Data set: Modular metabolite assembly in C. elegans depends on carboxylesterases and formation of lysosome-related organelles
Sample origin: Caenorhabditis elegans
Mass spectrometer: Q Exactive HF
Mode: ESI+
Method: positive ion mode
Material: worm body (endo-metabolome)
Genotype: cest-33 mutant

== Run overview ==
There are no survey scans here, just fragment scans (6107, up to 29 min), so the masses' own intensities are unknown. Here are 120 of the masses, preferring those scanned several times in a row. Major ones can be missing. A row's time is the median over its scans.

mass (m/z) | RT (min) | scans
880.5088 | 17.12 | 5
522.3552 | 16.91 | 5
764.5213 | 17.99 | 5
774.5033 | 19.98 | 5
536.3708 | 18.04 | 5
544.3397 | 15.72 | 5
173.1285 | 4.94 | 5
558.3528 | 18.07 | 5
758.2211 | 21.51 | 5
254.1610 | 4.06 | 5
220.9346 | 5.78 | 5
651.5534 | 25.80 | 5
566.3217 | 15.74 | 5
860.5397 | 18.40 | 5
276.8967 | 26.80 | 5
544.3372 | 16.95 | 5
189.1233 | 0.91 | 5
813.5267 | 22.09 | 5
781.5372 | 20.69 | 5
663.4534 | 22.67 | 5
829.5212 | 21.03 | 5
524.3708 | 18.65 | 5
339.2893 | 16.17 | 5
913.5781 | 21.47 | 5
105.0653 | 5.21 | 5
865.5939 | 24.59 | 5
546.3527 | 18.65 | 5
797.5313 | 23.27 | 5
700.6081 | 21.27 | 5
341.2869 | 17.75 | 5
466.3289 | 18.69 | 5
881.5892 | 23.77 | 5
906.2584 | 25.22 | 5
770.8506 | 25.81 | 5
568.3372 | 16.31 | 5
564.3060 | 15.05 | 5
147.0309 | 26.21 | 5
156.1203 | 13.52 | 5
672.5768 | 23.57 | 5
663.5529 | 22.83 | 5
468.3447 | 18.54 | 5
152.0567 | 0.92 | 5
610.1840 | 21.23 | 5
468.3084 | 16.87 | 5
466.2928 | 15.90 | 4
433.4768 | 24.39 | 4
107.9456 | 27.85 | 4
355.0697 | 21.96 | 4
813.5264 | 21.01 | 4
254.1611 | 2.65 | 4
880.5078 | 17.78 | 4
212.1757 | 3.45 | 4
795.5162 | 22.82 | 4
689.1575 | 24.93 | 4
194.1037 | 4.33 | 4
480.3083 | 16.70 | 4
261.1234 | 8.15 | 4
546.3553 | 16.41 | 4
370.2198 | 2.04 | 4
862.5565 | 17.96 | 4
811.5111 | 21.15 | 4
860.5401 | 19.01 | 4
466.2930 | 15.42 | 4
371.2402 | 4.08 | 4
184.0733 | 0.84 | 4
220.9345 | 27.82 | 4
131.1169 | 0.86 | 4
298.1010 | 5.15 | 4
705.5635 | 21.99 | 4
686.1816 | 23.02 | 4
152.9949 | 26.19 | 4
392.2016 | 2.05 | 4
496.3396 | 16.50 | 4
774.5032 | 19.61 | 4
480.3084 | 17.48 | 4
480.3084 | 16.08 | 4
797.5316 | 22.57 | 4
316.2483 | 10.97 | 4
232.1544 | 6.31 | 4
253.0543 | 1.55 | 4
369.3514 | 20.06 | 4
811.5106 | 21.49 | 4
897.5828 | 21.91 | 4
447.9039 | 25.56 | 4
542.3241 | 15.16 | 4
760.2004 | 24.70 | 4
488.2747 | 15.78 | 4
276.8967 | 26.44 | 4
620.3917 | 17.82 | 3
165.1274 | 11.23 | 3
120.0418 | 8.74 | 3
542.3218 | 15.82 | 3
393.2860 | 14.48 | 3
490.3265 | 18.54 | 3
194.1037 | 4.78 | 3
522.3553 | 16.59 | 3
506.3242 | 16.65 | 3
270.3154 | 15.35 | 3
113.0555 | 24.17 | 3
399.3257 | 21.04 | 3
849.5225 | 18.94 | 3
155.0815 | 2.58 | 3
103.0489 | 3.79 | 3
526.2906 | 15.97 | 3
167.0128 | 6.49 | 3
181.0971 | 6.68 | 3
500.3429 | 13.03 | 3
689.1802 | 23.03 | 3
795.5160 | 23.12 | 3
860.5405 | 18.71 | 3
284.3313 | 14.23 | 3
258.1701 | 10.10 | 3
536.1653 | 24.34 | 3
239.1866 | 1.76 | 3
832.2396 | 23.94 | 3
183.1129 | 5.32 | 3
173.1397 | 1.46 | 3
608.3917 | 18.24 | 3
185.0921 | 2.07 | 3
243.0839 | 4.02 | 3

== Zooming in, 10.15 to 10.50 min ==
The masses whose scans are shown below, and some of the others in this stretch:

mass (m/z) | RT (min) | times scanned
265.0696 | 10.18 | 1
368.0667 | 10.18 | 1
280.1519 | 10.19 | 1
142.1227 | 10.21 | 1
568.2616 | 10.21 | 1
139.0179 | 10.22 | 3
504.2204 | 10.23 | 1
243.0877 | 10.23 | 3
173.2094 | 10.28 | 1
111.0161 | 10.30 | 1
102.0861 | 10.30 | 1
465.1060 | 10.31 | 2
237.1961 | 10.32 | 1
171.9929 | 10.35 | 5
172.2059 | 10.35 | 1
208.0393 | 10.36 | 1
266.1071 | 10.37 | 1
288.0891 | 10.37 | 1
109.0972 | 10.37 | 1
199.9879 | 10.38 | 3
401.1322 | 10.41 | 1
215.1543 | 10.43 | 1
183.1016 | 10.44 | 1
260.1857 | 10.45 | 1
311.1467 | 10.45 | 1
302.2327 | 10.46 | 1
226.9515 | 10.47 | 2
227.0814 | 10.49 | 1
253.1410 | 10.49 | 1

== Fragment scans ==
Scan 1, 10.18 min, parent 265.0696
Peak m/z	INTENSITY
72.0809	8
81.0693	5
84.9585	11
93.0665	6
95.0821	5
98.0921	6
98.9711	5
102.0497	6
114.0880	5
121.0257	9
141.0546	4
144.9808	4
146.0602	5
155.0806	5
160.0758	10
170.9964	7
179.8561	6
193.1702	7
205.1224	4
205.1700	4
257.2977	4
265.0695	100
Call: Composition C12H10N4NaO2+; not identified further. This ion alone may not settle the call.

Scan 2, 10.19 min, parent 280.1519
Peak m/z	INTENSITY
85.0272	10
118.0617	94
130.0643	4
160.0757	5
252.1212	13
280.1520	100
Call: Composition C13H23NNaO4+; not identified further. (p = 0.97). Class: Carboxylic acids and derivatives. This ion alone may not settle the call.
Assigned peaks:
280.1520 C13H23NNaO4+ (precursor)
160.0757 C10H10NO+
130.0643 C9H8N+
118.0617 C6H9NNa+
85.0272 C4H5O2+

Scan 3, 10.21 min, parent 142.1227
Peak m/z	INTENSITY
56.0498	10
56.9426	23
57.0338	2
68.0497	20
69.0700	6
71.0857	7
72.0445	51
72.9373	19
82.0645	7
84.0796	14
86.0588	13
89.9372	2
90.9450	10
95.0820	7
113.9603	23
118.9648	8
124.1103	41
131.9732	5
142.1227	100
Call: Composition C8H16NO+; not identified further. This ion alone may not settle the call.

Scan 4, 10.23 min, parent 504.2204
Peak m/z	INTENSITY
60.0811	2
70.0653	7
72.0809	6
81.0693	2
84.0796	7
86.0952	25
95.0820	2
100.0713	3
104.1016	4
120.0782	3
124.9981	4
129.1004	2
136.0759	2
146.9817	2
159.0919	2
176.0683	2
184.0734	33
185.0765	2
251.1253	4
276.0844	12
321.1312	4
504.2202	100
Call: Fragments with one fitting formula: 81.0693 C6H9+, 72.0809 C4H10N+.

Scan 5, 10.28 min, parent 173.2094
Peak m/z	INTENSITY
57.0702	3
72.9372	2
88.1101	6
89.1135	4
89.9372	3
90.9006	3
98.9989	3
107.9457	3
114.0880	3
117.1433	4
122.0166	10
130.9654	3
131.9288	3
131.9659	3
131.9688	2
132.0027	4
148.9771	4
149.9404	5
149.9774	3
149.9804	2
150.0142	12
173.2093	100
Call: Ion formula probably C11H26N+. The selected precursor is its M+1 isotope peak.

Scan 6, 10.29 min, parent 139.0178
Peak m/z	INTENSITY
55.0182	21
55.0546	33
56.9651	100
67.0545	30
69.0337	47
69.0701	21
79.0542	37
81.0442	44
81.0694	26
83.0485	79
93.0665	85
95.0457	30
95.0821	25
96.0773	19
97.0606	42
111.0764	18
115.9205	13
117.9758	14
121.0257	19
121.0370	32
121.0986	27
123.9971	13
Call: Unassigned.

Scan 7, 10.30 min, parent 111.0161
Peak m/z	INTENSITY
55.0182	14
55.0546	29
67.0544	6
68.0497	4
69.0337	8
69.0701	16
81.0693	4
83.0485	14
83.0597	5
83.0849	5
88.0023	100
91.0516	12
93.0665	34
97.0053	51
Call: Not annotated.

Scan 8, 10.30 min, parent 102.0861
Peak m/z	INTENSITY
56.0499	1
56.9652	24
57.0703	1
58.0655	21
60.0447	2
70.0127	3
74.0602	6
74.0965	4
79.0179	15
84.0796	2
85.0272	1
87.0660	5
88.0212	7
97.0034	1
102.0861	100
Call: No annotation.

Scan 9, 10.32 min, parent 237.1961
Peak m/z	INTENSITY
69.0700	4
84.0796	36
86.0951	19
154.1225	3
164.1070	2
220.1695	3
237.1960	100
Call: Ion C14H25N2O+, likely [M+H]+ of C14H24N2O; structure open. (p = 0.84).
Assigned peaks:
237.1960 C14H25N2O+ (precursor)
220.1695 C14H22NO+
164.1070 C10H14NO+
154.1225 C9H16NO+
86.0951 C5H12N+
84.0796 C5H10N+
69.0700 C5H9+

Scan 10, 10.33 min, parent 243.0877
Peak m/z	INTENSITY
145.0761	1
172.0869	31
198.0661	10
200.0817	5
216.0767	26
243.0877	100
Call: [M+H]+ of C12H10N4O2, probably lumichrome, Cc1cc2nc3[nH]c(=O)[nH]c(=O)c3nc2cc1C. (p = 0.85). Class: Pteridines and derivatives.
Assigned peaks:
243.0877 C12H11N4O2+ (precursor)
200.0817 C11H10N3O+
198.0661 C11H8N3O+
172.0869 C10H10N3+
145.0761 C9H9N2+
Ranked candidates for C12H10N4O2 [M+H]+:
lumichrome, Cc1cc2nc3[nH]c(=O)[nH]c(=O)c3nc2cc1C, p=0.85
not listed, p=0.15

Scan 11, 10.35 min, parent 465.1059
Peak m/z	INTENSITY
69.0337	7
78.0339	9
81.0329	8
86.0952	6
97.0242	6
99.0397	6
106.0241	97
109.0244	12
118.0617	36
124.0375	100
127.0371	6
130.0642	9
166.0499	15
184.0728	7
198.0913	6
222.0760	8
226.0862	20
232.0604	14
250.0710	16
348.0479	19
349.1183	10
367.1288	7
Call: Composition C20H22N2O9P+; not identified further.

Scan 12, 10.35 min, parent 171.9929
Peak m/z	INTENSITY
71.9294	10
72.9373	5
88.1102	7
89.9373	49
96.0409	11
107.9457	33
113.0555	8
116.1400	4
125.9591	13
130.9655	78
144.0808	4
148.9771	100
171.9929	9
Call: Reads as inorganic or metal-containing ion. (p = 0.80)

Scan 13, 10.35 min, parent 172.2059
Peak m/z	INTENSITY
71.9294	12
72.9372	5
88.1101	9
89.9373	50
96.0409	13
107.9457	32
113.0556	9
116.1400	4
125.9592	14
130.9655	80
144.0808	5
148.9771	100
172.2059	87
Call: Ion formula probably C11H26N+. Some main peaks are unassigned, so the spectrum may be mixed.

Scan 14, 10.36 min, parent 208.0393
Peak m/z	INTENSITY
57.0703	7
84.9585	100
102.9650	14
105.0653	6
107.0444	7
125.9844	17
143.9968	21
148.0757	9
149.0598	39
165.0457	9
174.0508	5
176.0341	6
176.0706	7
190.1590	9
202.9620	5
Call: Reads as inorganic or metal-containing ion. (p = 0.80)

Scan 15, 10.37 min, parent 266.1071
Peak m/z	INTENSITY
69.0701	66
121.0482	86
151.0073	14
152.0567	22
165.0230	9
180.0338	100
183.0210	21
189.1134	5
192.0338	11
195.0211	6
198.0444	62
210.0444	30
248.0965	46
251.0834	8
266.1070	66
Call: Ion C11H16N5OS+, likely [M+H]+ of C11H15N5OS; structure open. (p = 0.96). Class: Imidazopyrimidines.
Assigned peaks:
266.1070 C11H16N5OS+ (precursor)
210.0444 C7H8N5OS+
198.0444 C6H8N5OS+
192.0338 C7H6N5S+
189.1134 C10H13N4+
183.0210 C5H5N5OS+•
180.0338 C6H6N5S+
165.0230 C6H5N4S+
152.0567 C5H6N5O+
151.0073 C5H3N4S+
69.0701 C5H9+
Ranked candidates for C11H15N5OS [M+H]+:
CC(C)=CCNc1nc(S(C)=O)nc2nc[nH]c12 (in silico), p=0.21
not listed, p=0.79

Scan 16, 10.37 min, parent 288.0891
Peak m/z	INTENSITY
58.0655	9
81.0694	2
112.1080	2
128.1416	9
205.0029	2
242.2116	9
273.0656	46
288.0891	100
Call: Appears at about the same time as scan 15, and the two masses fit one molecule, C11H15N5OS, as [M+H]+ there and [M+Na]+ here. So this ion is probably C11H15N5NaOS+.

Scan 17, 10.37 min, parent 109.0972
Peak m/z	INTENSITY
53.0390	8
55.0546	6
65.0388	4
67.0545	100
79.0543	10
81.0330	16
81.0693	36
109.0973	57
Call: Unknown.

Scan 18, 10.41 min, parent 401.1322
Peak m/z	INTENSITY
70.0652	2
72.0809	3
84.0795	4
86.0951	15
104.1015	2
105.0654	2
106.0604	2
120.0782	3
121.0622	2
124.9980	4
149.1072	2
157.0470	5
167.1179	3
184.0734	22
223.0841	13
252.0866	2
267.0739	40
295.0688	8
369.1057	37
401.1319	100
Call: Fragments with one fitting formula: 105.0654 C3H9N2O2+, 72.0809 C4H10N+, 70.0652 C4H8N+.

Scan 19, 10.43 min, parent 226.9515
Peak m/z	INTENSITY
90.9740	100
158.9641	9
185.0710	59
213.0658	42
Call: Reads as salt cluster ion. A better scan would help confirm this. (p = 0.95)

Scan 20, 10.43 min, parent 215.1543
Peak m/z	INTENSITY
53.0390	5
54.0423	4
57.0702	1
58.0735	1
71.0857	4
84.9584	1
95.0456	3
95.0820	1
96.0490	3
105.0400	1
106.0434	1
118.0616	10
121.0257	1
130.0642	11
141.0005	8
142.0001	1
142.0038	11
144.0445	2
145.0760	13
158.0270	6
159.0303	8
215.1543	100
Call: Ion formula probably C14H19N2+.

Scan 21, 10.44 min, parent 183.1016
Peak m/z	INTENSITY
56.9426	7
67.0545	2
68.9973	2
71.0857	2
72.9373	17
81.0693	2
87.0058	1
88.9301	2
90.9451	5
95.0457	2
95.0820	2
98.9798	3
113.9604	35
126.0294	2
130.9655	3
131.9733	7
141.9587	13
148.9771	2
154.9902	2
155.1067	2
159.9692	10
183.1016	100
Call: Reads as inorganic or metal-containing ion. (p = 0.80)

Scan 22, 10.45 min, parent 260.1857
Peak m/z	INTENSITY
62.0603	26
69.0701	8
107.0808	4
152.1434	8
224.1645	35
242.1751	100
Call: Composition C13H26NO4+; not identified further.

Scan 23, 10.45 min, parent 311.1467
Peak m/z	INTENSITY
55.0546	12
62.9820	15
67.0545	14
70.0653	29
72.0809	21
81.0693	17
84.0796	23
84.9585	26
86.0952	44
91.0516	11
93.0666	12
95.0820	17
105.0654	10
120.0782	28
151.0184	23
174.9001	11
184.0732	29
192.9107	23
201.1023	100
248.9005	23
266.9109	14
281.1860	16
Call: Fragments with one fitting formula: 105.0654 C3H9N2O2+, 81.0693 C6H9+.

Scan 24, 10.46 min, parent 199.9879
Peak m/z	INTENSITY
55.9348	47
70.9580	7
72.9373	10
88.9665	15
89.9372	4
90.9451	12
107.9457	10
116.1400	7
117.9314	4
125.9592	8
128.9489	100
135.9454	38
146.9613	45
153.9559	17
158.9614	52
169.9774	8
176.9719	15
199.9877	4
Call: Reads as inorganic or metal-containing ion. (p = 0.80)

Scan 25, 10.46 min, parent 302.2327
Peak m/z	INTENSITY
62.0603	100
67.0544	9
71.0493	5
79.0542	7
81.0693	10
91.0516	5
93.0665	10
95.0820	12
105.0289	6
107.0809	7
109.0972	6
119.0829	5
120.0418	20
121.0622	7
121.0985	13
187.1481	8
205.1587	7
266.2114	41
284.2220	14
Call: Ion C16H32NO4+, likely [M+H]+ of C16H31NO4; structure open. (p = 0.95).
Assigned peaks:
205.1587 C14H21O+
187.1481 C14H19+
81.0693 C6H9+
79.0542 C6H7+
71.0493 C4H7O+
67.0544 C5H7+
62.0603 C2H8NO+

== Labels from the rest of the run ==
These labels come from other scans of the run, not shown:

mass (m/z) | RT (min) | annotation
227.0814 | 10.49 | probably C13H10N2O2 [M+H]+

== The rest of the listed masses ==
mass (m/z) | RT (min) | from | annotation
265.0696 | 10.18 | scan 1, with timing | probably [M+Na]+ of the molecule that gives 243.0877 (likely lumichrome)
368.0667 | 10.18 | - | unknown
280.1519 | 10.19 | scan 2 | probably C13H23NNaO4+
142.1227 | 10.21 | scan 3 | probably C8H16NO+
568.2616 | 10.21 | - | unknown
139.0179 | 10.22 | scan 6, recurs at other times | unknown (perhaps background, or a peak's tail)
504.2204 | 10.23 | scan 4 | unknown
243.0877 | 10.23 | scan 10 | likely lumichrome, C12H10N4O2 [M+H]+
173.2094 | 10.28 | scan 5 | perhaps an isotope peak of C11H26N+
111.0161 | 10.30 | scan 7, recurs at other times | unknown (perhaps background, or a peak's tail)
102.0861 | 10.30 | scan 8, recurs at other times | unknown (perhaps background, or a peak's tail)
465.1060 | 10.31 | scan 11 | probably C20H22N2O9P+
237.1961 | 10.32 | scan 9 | probably C14H24N2O [M+H]+
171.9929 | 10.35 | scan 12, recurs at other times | probably an inorganic or metal-containing ion (perhaps background, or a peak's tail)
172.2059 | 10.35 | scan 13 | tentatively C11H26N+ (the spectrum may be mixed)
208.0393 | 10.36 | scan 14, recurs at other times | probably an inorganic or metal-containing ion (perhaps background, or a peak's tail)
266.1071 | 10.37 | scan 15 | probably C11H15N5OS [M+H]+
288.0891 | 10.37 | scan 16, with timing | probably [M+Na]+ of the molecule that gives 266.1071 (C11H15N5OS)
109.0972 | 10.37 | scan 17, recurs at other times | unknown (perhaps background, or a peak's tail)
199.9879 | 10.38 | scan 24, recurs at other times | probably an inorganic or metal-containing ion (perhaps background, or a peak's tail)
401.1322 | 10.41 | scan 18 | unknown
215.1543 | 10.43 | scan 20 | tentatively C14H19N2+
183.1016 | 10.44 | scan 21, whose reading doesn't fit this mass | unknown
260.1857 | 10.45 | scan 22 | probably C13H26NO4+
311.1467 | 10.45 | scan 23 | unknown
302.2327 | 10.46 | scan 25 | probably C16H31NO4 [M+H]+
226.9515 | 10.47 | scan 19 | probably a salt cluster ion
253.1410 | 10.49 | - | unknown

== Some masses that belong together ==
- At 10.23 min, 2 masses probably come from one molecule, likely lumichrome (C12H10N4O2): 243.0877 [M+H]+ and 265.0696 [M+Na]+.
- At 10.37 min, 2 masses probably come from one molecule, C11H15N5OS: 266.1071 [M+H]+ and 288.0891 [M+Na]+.